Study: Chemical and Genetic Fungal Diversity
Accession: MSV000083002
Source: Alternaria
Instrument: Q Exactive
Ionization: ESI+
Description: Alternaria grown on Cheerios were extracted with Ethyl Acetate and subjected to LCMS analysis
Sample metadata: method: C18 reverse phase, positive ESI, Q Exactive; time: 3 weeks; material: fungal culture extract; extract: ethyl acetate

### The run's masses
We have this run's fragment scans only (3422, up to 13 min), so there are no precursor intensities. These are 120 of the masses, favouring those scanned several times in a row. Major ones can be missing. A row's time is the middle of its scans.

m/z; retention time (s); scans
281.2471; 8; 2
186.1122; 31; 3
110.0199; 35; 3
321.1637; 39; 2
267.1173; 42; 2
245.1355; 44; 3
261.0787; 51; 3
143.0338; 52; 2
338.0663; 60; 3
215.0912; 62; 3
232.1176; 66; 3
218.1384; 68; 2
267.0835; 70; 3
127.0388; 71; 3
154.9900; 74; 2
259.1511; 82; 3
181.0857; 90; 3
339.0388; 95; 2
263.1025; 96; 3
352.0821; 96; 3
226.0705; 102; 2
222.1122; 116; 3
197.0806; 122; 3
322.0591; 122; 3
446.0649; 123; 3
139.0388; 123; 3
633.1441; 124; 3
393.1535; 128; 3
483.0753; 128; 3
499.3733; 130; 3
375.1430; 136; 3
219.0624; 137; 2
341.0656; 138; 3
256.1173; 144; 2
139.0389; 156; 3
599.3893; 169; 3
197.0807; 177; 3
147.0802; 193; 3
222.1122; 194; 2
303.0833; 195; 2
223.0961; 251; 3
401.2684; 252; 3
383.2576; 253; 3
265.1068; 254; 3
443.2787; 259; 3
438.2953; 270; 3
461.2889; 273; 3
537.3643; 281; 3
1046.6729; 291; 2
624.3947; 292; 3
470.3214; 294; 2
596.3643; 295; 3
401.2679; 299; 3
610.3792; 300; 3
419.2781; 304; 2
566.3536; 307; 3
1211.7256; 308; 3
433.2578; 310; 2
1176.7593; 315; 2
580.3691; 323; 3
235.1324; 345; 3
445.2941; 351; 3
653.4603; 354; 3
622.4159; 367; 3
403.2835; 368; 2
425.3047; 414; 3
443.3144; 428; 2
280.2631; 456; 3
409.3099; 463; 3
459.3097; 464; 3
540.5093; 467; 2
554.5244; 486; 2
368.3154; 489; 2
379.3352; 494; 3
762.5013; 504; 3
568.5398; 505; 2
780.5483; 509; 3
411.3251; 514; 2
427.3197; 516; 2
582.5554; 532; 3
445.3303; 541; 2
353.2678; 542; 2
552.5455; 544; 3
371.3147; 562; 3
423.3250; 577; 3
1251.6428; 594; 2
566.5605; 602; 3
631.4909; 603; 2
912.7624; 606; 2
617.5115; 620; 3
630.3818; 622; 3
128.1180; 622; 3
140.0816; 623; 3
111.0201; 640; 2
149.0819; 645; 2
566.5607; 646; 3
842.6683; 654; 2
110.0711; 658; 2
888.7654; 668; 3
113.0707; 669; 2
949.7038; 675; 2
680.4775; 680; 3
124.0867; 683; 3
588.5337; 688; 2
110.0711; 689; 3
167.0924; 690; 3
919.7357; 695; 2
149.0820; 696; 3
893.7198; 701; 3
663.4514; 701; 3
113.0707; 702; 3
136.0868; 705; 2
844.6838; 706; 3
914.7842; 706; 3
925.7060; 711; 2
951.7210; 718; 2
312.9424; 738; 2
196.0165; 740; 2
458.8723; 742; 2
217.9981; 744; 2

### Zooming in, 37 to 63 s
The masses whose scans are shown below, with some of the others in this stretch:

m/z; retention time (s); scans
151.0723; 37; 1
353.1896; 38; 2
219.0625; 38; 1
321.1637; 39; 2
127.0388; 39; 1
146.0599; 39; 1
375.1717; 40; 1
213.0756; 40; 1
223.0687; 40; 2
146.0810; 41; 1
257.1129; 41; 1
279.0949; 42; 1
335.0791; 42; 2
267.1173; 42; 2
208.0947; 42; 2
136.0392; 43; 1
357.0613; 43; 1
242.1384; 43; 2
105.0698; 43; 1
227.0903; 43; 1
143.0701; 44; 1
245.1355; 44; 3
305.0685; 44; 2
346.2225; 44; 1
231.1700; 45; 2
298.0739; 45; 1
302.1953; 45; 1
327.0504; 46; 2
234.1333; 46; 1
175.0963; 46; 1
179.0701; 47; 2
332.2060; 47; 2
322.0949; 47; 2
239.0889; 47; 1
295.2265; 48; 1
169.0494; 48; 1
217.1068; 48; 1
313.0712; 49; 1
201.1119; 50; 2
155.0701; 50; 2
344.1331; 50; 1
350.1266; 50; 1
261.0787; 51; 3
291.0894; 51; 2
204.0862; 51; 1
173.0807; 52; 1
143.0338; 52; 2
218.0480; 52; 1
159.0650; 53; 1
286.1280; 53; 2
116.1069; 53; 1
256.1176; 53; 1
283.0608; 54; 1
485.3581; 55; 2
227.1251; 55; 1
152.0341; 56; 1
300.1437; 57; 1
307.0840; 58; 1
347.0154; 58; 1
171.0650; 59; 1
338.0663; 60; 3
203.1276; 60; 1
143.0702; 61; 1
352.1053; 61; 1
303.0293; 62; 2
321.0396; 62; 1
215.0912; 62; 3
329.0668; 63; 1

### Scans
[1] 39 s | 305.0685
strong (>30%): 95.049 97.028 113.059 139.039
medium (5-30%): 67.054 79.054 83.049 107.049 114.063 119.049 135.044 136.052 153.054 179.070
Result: Likely formula C12H16O7S ([M+H]+, ion C12H17O7S+). Another ion of the same compound would help confirm this. Confidence 0.75.
Peak formulas, by exact mass:
- 67.054 C5H7+
- 79.054 C6H7+
- 83.049 C5H7O+
- 95.049 C6H7O+
- 97.028 C5H5O2+
- 107.049 C7H7O+ loss of C5H10O6S
- 113.059 C6H9O2+ loss of C6H8O5S
- 119.049 C8H7O+ loss of C4H10O6S
- 135.044 C8H7O2+ loss of C4H10O5S
- 139.039 C7H7O3+ loss of C5H10O4S
- 153.054 C8H9O3+ loss of C4H8O4S
- 179.070 C10H11O3+ loss of C2H6O4S

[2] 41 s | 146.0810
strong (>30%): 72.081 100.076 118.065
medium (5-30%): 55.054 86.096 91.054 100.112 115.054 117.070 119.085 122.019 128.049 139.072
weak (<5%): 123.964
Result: Likely formula C6H11NO3 ([M+H]+, ion C6H12NO3+). Confidence 0.97. Likely class: Carboxylic acids and derivatives.
Candidates for C6H11NO3 [M+H]+, with the chance of each:
- 0.48 2-formamido-3-methylbutanoic acid, CC(C)C(NC=O)C(=O)O
- 0.52 none of these
Peak formulas, by exact mass:
- 55.054 C4H7+ loss of C2H5NO3
- 72.081 C4H10N+ loss of C2H2O3
- 100.076 C5H10NO+ loss of CH2O2

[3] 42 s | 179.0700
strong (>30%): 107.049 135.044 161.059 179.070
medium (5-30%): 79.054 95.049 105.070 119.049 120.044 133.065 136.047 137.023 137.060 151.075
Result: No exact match. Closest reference: Caffeic acid, O=C(O)C=Cc1ccc(O)c(O)c1 ([M+H-H2O]+ 163.0390), shifted by +16.0313 (+CH4). (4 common, 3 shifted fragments) Ion formula C10H11O3+. The scaffold is a hypothesis.
Peak formulas, by exact mass:
- 79.054 C6H7+ loss of C4H4O3
- 95.049 C6H7O+ loss of C4H4O2
- 105.070 C8H9+ loss of C2H2O3
- 107.049 C7H7O+ loss of C3H4O2
- 133.065 C9H9O+ loss of CH2O2
- 135.044 C8H7O2+ loss of C2H4O
- 151.075 C9H11O2+ loss of CO
- 161.059 C10H9O2+ loss of H2O
- 179.070 C10H11O3+ precursor

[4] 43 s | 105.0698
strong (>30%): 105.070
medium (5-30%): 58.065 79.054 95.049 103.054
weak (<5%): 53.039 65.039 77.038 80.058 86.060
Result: The ion is C8H9+.

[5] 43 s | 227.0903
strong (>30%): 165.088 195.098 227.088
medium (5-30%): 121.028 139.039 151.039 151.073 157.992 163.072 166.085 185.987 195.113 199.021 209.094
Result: Tentative composition C11H15O5+. A better scan would help confirm this. Much of the strong signal is not assigned to this ion.

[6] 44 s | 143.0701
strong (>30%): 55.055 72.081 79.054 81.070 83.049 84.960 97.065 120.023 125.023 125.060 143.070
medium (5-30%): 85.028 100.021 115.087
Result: Losses from the precursor: H2O to 125.060, CH2O2 to 97.065, C2H4O2 to 83.049, CH2O2 + H2O to 79.054. Low-mass fragments fit 125.060 C7H9O2+, 97.065 C6H9O+, 85.028 C4H5O2+, 83.049 C5H7O+, 81.070 C6H9+, 79.054 C6H7+, 55.055 C4H7+.

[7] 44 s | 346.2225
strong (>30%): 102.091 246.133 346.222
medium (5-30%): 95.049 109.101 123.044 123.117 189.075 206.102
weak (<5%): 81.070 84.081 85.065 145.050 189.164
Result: Likely formula C17H31NO6 ([M+H]+, ion C17H32NO6+). Confidence 0.98.
Candidates for C17H31NO6 [M+H]+, with the chance of each:
- 0.16 CC1(C)CC(O)CC(C)(C)N1CCOC(=O)CCC(=O)OCCO (in silico)
- 0.03 COC(=O)CC(OCCN1C(C)(C)CC(O)CC1(C)C)C(=O)OC
- 0.81 none of these
Peak formulas, by exact mass:
- 81.070 C6H9+
- 84.081 C5H10N+
- 85.065 C5H9O+
- 95.049 C6H7O+
- 102.091 C5H12NO+
- 109.101 C8H13+
- 123.044 C7H7O2+
- 123.117 C9H15+
- 145.050 C6H9O4+
- 189.075 C8H13O5+ loss of C9H19NO
- 189.164 C14H21+
- 206.102 C8H16NO5+ loss of C9H16O
- 246.133 C11H20NO5+ loss of C6H12O
- 346.222 C17H32NO6+ precursor

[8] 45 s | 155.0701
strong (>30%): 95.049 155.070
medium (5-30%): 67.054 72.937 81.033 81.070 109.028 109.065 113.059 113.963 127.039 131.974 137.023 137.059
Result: The ion is C8H11O3+. Confidence 0.99.
Peak formulas, by exact mass:
- 67.054 C5H7+ loss of C3H4O3
- 81.033 C5H5O+ loss of C3H6O2
- 81.070 C6H9+ loss of C2H2O3
- 95.049 C6H7O+ loss of C2H4O2
- 109.028 C6H5O2+ loss of C2H6O
- 109.065 C7H9O+ loss of CH2O2
- 113.059 C6H9O2+ loss of C2H2O
- 127.039 C6H7O3+ loss of C2H4
- 137.059 C8H9O2+ loss of H2O
- 155.070 C8H11O3+ precursor

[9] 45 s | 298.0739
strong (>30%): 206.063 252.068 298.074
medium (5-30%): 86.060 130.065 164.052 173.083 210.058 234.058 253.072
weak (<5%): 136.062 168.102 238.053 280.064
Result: Likely formula C13H15NO5S ([M+H]+, ion C13H16NO5S+). Confidence 0.91.
Peak formulas, by exact mass:
- 86.060 C4H8NO+
- 130.065 C9H8N+ loss of C4H8O5S
- 164.052 C9H10NS+ loss of C4H6O5
- 206.063 C11H12NOS+ loss of C2H4O4
- 210.058 C10H12NO2S+ loss of C3H4O3
- 234.058 C12H12NO2S+ loss of CH2O2 + H2O
- 252.068 C12H14NO3S+ loss of CH2O2
- 298.074 C13H16NO5S+ precursor

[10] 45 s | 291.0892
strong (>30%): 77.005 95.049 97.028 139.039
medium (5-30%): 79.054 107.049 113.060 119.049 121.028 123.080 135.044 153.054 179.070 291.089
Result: Likely formula C12H18O6S ([M+H]+, ion C12H19O6S+). Confidence 0.76.
Peak formulas, by exact mass:
- 77.005 C2H5OS+
- 79.054 C6H7+
- 95.049 C6H7O+ loss of C6H12O5S
- 97.028 C5H5O2+ loss of C7H14O4S
- 107.049 C7H7O+ loss of C5H12O5S
- 113.060 C6H9O2+ loss of C6H10O4S
- 119.049 C8H7O+
- 121.028 C7H5O2+
- 123.080 C8H11O+ loss of C4H8O5S
- 135.044 C8H7O2+
- 139.039 C7H7O3+ loss of C5H12O3S
- 153.054 C8H9O3+ loss of C4H10O3S
- 179.070 C10H11O3+
- 291.089 C12H19O6S+ precursor

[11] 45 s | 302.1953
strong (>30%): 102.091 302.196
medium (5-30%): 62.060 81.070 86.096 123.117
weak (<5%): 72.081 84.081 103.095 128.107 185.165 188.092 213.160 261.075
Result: [M+H]+ of C15H27NO5; best candidate, uncertain: CC1(C)CC(OC(=O)CCC(=O)O)CC(C)(C)N1CCO. Confidence 0.64.
Candidates for C15H27NO5 [M+H]+, with the chance of each:
- 0.64 CC1(C)CC(OC(=O)CCC(=O)O)CC(C)(C)N1CCO
- 0.05 CC1(C)CC(O)CC(C)(C)N1CCOC(=O)CCC(=O)O
- 0.04 CCON1C(C)(C)CC(OC(=O)CCC(=O)O)CC1(C)C
- 0.03 CC(O)N1C(C)(C)CC(OC(=O)CCC(=O)O)CC1(C)C
- 0.24 none of these
Peak formulas, by exact mass:
- 62.060 C2H8NO+
- 81.070 C6H9+
- 86.096 C5H12N+
- 102.091 C5H12NO+
- 123.117 C9H15+ loss of C6H13NO5
- 302.196 C15H28NO5+ precursor

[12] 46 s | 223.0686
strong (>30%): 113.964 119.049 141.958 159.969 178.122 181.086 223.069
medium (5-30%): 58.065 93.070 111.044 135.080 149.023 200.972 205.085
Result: Tentative composition C8H12N2NaO4+. Another ion of the same compound would help confirm this.

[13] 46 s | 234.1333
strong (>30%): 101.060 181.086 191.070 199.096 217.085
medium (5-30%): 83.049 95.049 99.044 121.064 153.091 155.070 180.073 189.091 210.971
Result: Likely formula C10H16O5 ([M+NH4]+, ion C10H20NO5+). Confidence 0.99.
Peak formulas, by exact mass:
- 83.049 C5H7O+ loss of C5H13NO4
- 95.049 C6H7O+
- 99.044 C5H7O2+ loss of C5H13NO3
- 101.060 C5H9O2+ loss of C5H11NO3
- 121.064 C8H9O+
- 153.091 C9H13O2+
- 155.070 C8H11O3+
- 181.086 C10H13O3+ loss of 2 H2O + NH3
- 199.096 C10H15O4+ loss of H2O + NH3

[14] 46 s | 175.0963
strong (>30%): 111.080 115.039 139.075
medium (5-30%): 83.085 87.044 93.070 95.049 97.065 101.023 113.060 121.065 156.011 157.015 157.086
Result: Likely formula C8H14O4 ([M+H]+, ion C8H15O4+). Confidence 0.97.
Peak formulas, by exact mass:
- 83.085 C6H11+ loss of C2H4O4
- 87.044 C4H7O2+ loss of C4H8O2
- 93.070 C7H9+
- 95.049 C6H7O+
- 97.065 C6H9O+ loss of C2H6O3
- 101.023 C4H5O3+ loss of C4H10O
- 111.080 C7H11O+ loss of CH2O2 + H2O
- 113.060 C6H9O2+ loss of C2H6O2
- 115.039 C5H7O3+ loss of C3H8O
- 121.065 C8H9O+ loss of 3 H2O
- 139.075 C8H11O2+ loss of 2 H2O
- 157.086 C8H13O3+ loss of H2O

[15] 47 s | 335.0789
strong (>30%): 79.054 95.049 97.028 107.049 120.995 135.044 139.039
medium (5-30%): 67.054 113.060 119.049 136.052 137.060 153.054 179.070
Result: Ranked ion formulas (unconfirmed): C13H19O8S+, score 0.88; C16H16ClN2O4+, score 0.10. If right, neutral C13H18O8S, [M+H]+. Under C13H19O8S+: peaks explained: 179.070 C10H11O3+, 153.054 C8H9O3+, 139.039 C7H7O3+, 137.060 C8H9O2+, 135.044 C8H7O2+, 120.995 C3H5O3S+, 119.049 C8H7O+, 113.060 C6H9O2+, 107.049 C7H7O+, 97.028 C5H5O2+, 95.049 C6H7O+, 79.054 C6H7+, 67.054 C5H7+.

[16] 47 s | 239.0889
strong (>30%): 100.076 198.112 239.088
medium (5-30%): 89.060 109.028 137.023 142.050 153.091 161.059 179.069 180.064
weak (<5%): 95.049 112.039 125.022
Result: Elutes with scan 13, and together they fit one molecule, C10H16O5, as [M+NH4]+ there and [M+Na]+ here. The ion is then C10H16NaO5+.

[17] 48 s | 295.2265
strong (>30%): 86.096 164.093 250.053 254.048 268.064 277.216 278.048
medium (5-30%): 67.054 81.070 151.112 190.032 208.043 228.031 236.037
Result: Losses from the precursor: H2O to 277.216. Low-mass fragments fit 151.112 C10H15O+, 86.096 C5H12N+, 81.070 C6H9+, 67.054 C5H7+.

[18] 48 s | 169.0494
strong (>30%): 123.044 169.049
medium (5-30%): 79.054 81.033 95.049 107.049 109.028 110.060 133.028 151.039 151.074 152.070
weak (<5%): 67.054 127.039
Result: The ion is C8H9O4+. Confidence 1.00.
Peak formulas, by exact mass:
- 67.054 C5H7+ loss of C3H2O4
- 79.054 C6H7+ loss of C2H2O4
- 81.033 C5H5O+ loss of C3H4O3
- 95.049 C6H7O+ loss of C2H2O3
- 107.049 C7H7O+ loss of CH2O3
- 109.028 C6H5O2+ loss of C2H4O2
- 123.044 C7H7O2+ loss of CH2O2
- 127.039 C6H7O3+ loss of C2H2O
- 133.028 C8H5O2+ loss of 2 H2O
- 151.039 C8H7O3+ loss of H2O
- 169.049 C8H9O4+ precursor

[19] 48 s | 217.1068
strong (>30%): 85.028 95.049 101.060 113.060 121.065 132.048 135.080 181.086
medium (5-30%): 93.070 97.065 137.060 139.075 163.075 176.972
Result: Appears at about the same time as scan 13, and together they fit one molecule, C10H16O5, as [M+NH4]+ there and [M+H]+ here. That would make the ion C10H17O5+.
Peak formulas, by exact mass:
- 85.028 C4H5O2+ loss of C6H12O3
- 93.070 C7H9+ loss of C3H8O5
- 95.049 C6H7O+ loss of C4H10O4
- 97.065 C6H9O+ loss of C4H8O4
- 101.060 C5H9O2+ loss of C5H8O3
- 113.060 C6H9O2+ loss of C4H8O3
- 121.065 C8H9O+
- 135.080 C9H11O+
- 137.060 C8H9O2+
- 139.075 C8H11O2+ loss of C2H6O3
- 163.075 C10H11O2+ loss of 3 H2O
- 181.086 C10H13O3+ loss of 2 H2O

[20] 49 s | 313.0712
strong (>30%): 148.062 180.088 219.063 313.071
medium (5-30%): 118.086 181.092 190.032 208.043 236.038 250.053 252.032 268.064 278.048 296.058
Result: Comes out with scan 10, and the two masses fit one molecule, C12H18O6S, as [M+H]+ there and [M+Na]+ here. So this ion is probably C12H18NaO6S+.

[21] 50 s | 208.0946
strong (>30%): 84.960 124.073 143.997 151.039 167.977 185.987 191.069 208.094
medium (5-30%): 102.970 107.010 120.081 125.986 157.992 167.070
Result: Tentative composition C9H15NNaO3+. Another ion of the same compound would help confirm this.

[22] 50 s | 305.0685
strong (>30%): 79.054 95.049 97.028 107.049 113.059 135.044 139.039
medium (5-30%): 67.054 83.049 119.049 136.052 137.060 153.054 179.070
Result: Likely formula C12H16O7S ([M+H]+, ion C12H17O7S+). Another ion of the same compound would help confirm this. Confidence 0.91.
Peak formulas, by exact mass:
- 67.054 C5H7+
- 79.054 C6H7+
- 83.049 C5H7O+
- 95.049 C6H7O+
- 97.028 C5H5O2+
- 107.049 C7H7O+ loss of C5H10O6S
- 113.059 C6H9O2+ loss of C6H8O5S
- 119.049 C8H7O+ loss of C4H10O6S
- 135.044 C8H7O2+ loss of C4H10O5S
- 136.052 C8H8O2+•
- 137.060 C8H9O2+ loss of C4H8O5S
- 139.039 C7H7O3+ loss of C5H10O4S
- 153.054 C8H9O3+ loss of C4H8O4S
- 179.070 C10H11O3+ loss of C2H6O4S

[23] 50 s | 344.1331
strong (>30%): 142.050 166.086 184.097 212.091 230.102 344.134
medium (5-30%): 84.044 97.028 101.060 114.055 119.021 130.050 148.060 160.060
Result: The ion is C15H22NO8+. Confidence 0.98.
Peak formulas, by exact mass:
- 84.044 C4H6NO+
- 97.028 C5H5O2+
- 101.060 C5H9O2+
- 114.055 C5H8NO2+
- 130.050 C5H8NO3+
- 142.050 C6H8NO3+
- 148.060 C5H10NO4+ loss of C10H12O4
- 160.060 C6H10NO4+ loss of C9H12O4
- 166.086 C9H12NO2+ loss of C6H10O6
- 184.097 C9H14NO3+ loss of C6H8O5
- 212.091 C10H14NO4+ loss of C5H8O4
- 230.102 C10H16NO5+ loss of C5H6O3
- 344.134 C15H22NO8+ precursor

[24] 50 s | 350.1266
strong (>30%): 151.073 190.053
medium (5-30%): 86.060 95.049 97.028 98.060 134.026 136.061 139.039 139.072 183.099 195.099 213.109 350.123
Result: Low-mass fragments fit 139.039 C7H7O3+, 98.060 C5H8NO+, 97.028 C5H5O2+, 95.049 C6H7O+, 86.060 C4H8NO+.

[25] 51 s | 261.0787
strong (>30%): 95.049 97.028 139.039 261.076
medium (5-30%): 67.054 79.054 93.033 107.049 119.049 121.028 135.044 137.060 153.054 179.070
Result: Ion C11H17O5S+; neutral C11H16O5S, RDBE 4; structure open.
Peak formulas, by exact mass:
- 67.054 C5H7+ loss of C6H10O5S
- 79.054 C6H7+ loss of C5H10O5S
- 93.033 C6H5O+ loss of C5H12O4S
- 95.049 C6H7O+ loss of C5H10O4S
- 97.028 C5H5O2+ loss of C6H12O3S
- 107.049 C7H7O+ loss of C4H10O4S
- 119.049 C8H7O+
- 121.028 C7H5O2+
- 135.044 C8H7O2+
- 137.060 C8H9O2+ loss of C3H8O3S
- 139.039 C7H7O3+ loss of C4H10O2S
- 153.054 C8H9O3+ loss of C3H8O2S
- 179.070 C10H11O3+
- 261.076 C11H17O5S+ precursor

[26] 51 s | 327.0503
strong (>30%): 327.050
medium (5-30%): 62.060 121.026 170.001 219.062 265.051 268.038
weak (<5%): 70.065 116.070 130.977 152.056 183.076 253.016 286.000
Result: This mass peaks at the same time as that of scan 1, and together they fit one molecule, C12H16O7S, as [M+H]+ there and [M+Na]+ here. So this ion is probably C12H16NaO7S+.
Peak formulas, by exact mass:
- 121.026 C5H6NaO2+
- 130.977 C2H4NaO3S+ loss of C10H12O4
- 219.062 C10H12NaO4+ loss of C2H4O3S
- 253.016 C11H9O5S+
- 265.051 C11H14NaO4S+ loss of CH2O3
- 268.038 C10H13NaO5S+•
- 327.050 C12H16NaO7S+ precursor

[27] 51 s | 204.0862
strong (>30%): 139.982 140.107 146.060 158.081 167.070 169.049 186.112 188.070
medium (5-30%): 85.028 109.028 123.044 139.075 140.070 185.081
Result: Tentative composition C8H14NO5+. A better scan would help confirm this.

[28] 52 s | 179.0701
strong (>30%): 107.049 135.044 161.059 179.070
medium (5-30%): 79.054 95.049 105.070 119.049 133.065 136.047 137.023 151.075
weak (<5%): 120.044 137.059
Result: The ion is C10H11O3+. Confidence 1.00.
Peak formulas, by exact mass:
- 79.054 C6H7+ loss of C4H4O3
- 95.049 C6H7O+ loss of C4H4O2
- 105.070 C8H9+ loss of C2H2O3
- 107.049 C7H7O+ loss of C3H4O2
- 119.049 C8H7O+ loss of C2H4O2
- 133.065 C9H9O+ loss of CH2O2
- 135.044 C8H7O2+ loss of C2H4O
- 137.023 C7H5O3+ loss of C3H6
- 137.059 C8H9O2+ loss of C2H2O
- 151.075 C9H11O2+ loss of CO
- 161.059 C10H9O2+ loss of H2O
- 179.070 C10H11O3+ precursor

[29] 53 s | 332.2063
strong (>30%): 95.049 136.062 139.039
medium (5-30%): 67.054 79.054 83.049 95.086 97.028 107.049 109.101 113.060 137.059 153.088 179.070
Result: Likely formula C16H26O6 ([M+NH4]+, ion C16H30NO6+). A better scan would help confirm this. Confidence 0.73.
Peak formulas, by exact mass:
- 67.054 C5H7+
- 79.054 C6H7+
- 83.049 C5H7O+
- 95.049 C6H7O+
- 95.086 C7H11+
- 97.028 C5H5O2+
- 107.049 C7H7O+
- 109.101 C8H13+
- 113.060 C6H9O2+
- 137.059 C8H9O2+
- 139.039 C7H7O3+
- 179.070 C10H11O3+

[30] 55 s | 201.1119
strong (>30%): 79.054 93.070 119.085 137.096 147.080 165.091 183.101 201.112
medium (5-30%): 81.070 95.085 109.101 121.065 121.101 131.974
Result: The ion is C10H17O4+. Confidence 1.00.
Peak formulas, by exact mass:
- 79.054 C6H7+ loss of C4H10O4
- 81.070 C6H9+ loss of C4H8O4
- 93.070 C7H9+ loss of C3H8O4
- 95.085 C7H11+ loss of C3H6O4
- 109.101 C8H13+ loss of C2H4O4
- 119.085 C9H11+
- 121.065 C8H9O+
- 121.101 C9H13+ loss of CH4O4
- 137.096 C9H13O+ loss of CH2O2 + H2O
- 147.080 C10H11O+ loss of 3 H2O
- 165.091 C10H13O2+ loss of 2 H2O
- 183.101 C10H15O3+ loss of H2O
- 201.112 C10H17O4+ precursor

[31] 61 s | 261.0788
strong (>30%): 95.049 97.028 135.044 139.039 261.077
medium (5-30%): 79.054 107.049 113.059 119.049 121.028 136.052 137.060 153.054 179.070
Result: Best formula C11H16O5S as [M+H]+; not identified further.
Peak formulas, by exact mass:
- 79.054 C6H7+ loss of C5H10O5S
- 95.049 C6H7O+ loss of C5H10O4S
- 97.028 C5H5O2+ loss of C6H12O3S
- 107.049 C7H7O+ loss of C4H10O4S
- 113.059 C6H9O2+ loss of C5H8O3S
- 119.049 C8H7O+
- 121.028 C7H5O2+
- 135.044 C8H7O2+
- 136.052 C8H8O2+•
- 137.060 C8H9O2+ loss of C3H8O3S
- 139.039 C7H7O3+ loss of C4H10O2S
- 153.054 C8H9O3+ loss of C3H8O2S
- 179.070 C10H11O3+
- 261.077 C11H17O5S+ precursor

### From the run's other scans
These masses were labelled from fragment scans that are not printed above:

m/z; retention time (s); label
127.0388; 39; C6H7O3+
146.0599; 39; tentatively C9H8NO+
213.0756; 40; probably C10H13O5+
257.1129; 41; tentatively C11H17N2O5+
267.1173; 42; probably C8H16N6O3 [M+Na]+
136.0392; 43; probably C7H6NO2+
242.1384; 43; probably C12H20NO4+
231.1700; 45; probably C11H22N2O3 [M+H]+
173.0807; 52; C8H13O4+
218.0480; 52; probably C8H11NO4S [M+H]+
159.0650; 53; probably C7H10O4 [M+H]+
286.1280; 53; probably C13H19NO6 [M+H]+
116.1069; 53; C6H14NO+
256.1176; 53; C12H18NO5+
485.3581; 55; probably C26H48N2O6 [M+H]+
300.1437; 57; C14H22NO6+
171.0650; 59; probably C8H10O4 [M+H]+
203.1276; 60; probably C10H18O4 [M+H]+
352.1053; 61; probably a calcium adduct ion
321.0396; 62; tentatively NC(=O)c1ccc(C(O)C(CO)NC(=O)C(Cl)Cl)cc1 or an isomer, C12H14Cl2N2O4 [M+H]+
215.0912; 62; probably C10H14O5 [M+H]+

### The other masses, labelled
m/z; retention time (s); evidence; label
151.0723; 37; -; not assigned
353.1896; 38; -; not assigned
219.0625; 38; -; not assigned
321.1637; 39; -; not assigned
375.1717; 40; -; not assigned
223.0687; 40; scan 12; tentatively C8H12N2NaO4+
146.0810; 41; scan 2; probably C6H11NO3 [M+H]+
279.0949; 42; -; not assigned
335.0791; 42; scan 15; not assigned
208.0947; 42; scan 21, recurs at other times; tentatively C9H15NNaO3+ (perhaps background, or a peak's tail)
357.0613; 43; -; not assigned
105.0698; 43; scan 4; probably C8H9+
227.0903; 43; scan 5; tentatively C11H15O5+ (the spectrum may be mixed)
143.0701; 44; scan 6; not assigned
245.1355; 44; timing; probably [M+H]+ of the molecule that gives 267.1173 (C8H16N6O3)
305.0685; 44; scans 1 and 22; probably C12H16O7S [M+H]+
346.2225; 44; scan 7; probably C17H31NO6 [M+H]+
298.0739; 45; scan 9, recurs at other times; probably C13H15NO5S [M+H]+ (perhaps background, or a peak's tail)
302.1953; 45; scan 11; tentatively CC1(C)CC(OC(=O)CCC(=O)O)CC(C)(C)N1CCO, C15H27NO5 [M+H]+, usually a lab contaminant
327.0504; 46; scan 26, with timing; probably [M+Na]+ of the molecule that gives 305.0685 (C12H16O7S)
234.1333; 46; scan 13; probably C10H16O5 [M+NH4]+
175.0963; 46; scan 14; probably C8H14O4 [M+H]+
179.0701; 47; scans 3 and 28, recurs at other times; C10H11O3+ (perhaps background, or a peak's tail)
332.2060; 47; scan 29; probably C16H26O6 [M+NH4]+
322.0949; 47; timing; probably [M+NH4]+ of the molecule that gives 305.0685 (C12H16O7S)
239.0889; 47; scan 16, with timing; probably [M+Na]+ of the molecule that gives 234.1333 (C10H16O5)
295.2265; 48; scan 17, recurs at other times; not assigned (perhaps background, or a peak's tail)
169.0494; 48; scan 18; C8H9O4+
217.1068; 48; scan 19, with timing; probably [M+H]+ of the molecule that gives 234.1333 (C10H16O5)
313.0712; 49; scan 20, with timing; probably [M+Na]+ of the molecule that gives 291.0894 (C12H18O6S)
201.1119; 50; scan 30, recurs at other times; C10H17O4+ (perhaps background, or a peak's tail)
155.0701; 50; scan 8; C8H11O3+
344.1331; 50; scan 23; C15H22NO8+
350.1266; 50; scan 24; not assigned
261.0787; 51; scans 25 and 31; probably C11H16O5S [M+H]+
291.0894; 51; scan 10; probably C12H18O6S [M+H]+
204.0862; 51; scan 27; tentatively C8H14NO5+
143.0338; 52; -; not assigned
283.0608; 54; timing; probably [M+Na]+ of the molecule that gives 261.0787 (C11H16O5S)
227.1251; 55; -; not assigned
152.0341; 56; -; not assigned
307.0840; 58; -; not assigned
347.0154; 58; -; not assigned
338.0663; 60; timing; probably [M+NH4]+ of the molecule that gives 321.0396 (tentatively NC(=O)c1ccc(C(O)C(CO)NC(=O)C(Cl)Cl)cc1 or an isomer)
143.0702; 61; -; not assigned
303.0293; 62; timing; probably [M+H-H2O]+ of the molecule that gives 321.0396 (tentatively NC(=O)c1ccc(C(O)C(CO)NC(=O)C(Cl)Cl)cc1 or an isomer)
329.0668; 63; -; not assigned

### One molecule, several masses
- At 42 s, 2 masses probably come from one molecule, C8H16N6O3: 267.1173 [M+Na]+ and 245.1355 [M+H]+.
- At 44 s, 3 masses probably come from one molecule, C12H16O7S: 305.0685 [M+H]+, 327.0504 [M+Na]+ and 322.0949 [M+NH4]+.
- At 46 s, 3 masses probably come from one molecule, C10H16O5: 234.1333 [M+NH4]+, 217.1068 [M+H]+ and 239.0889 [M+Na]+.
- At 51 s, 2 masses probably come from one molecule, C11H16O5S: 261.0787 [M+H]+ and 283.0608 [M+Na]+.
- At 51 s, 2 masses probably come from one molecule, C12H18O6S: 291.0894 [M+H]+ and 313.0712 [M+Na]+.
- At 62 s, 3 masses probably come from one molecule, tentatively NC(=O)c1ccc(C(O)C(CO)NC(=O)C(Cl)Cl)cc1 or an isomer (C12H14Cl2N2O4): 321.0396 [M+H]+, 338.0663 [M+NH4]+ and 303.0293 [M+H-H2O]+.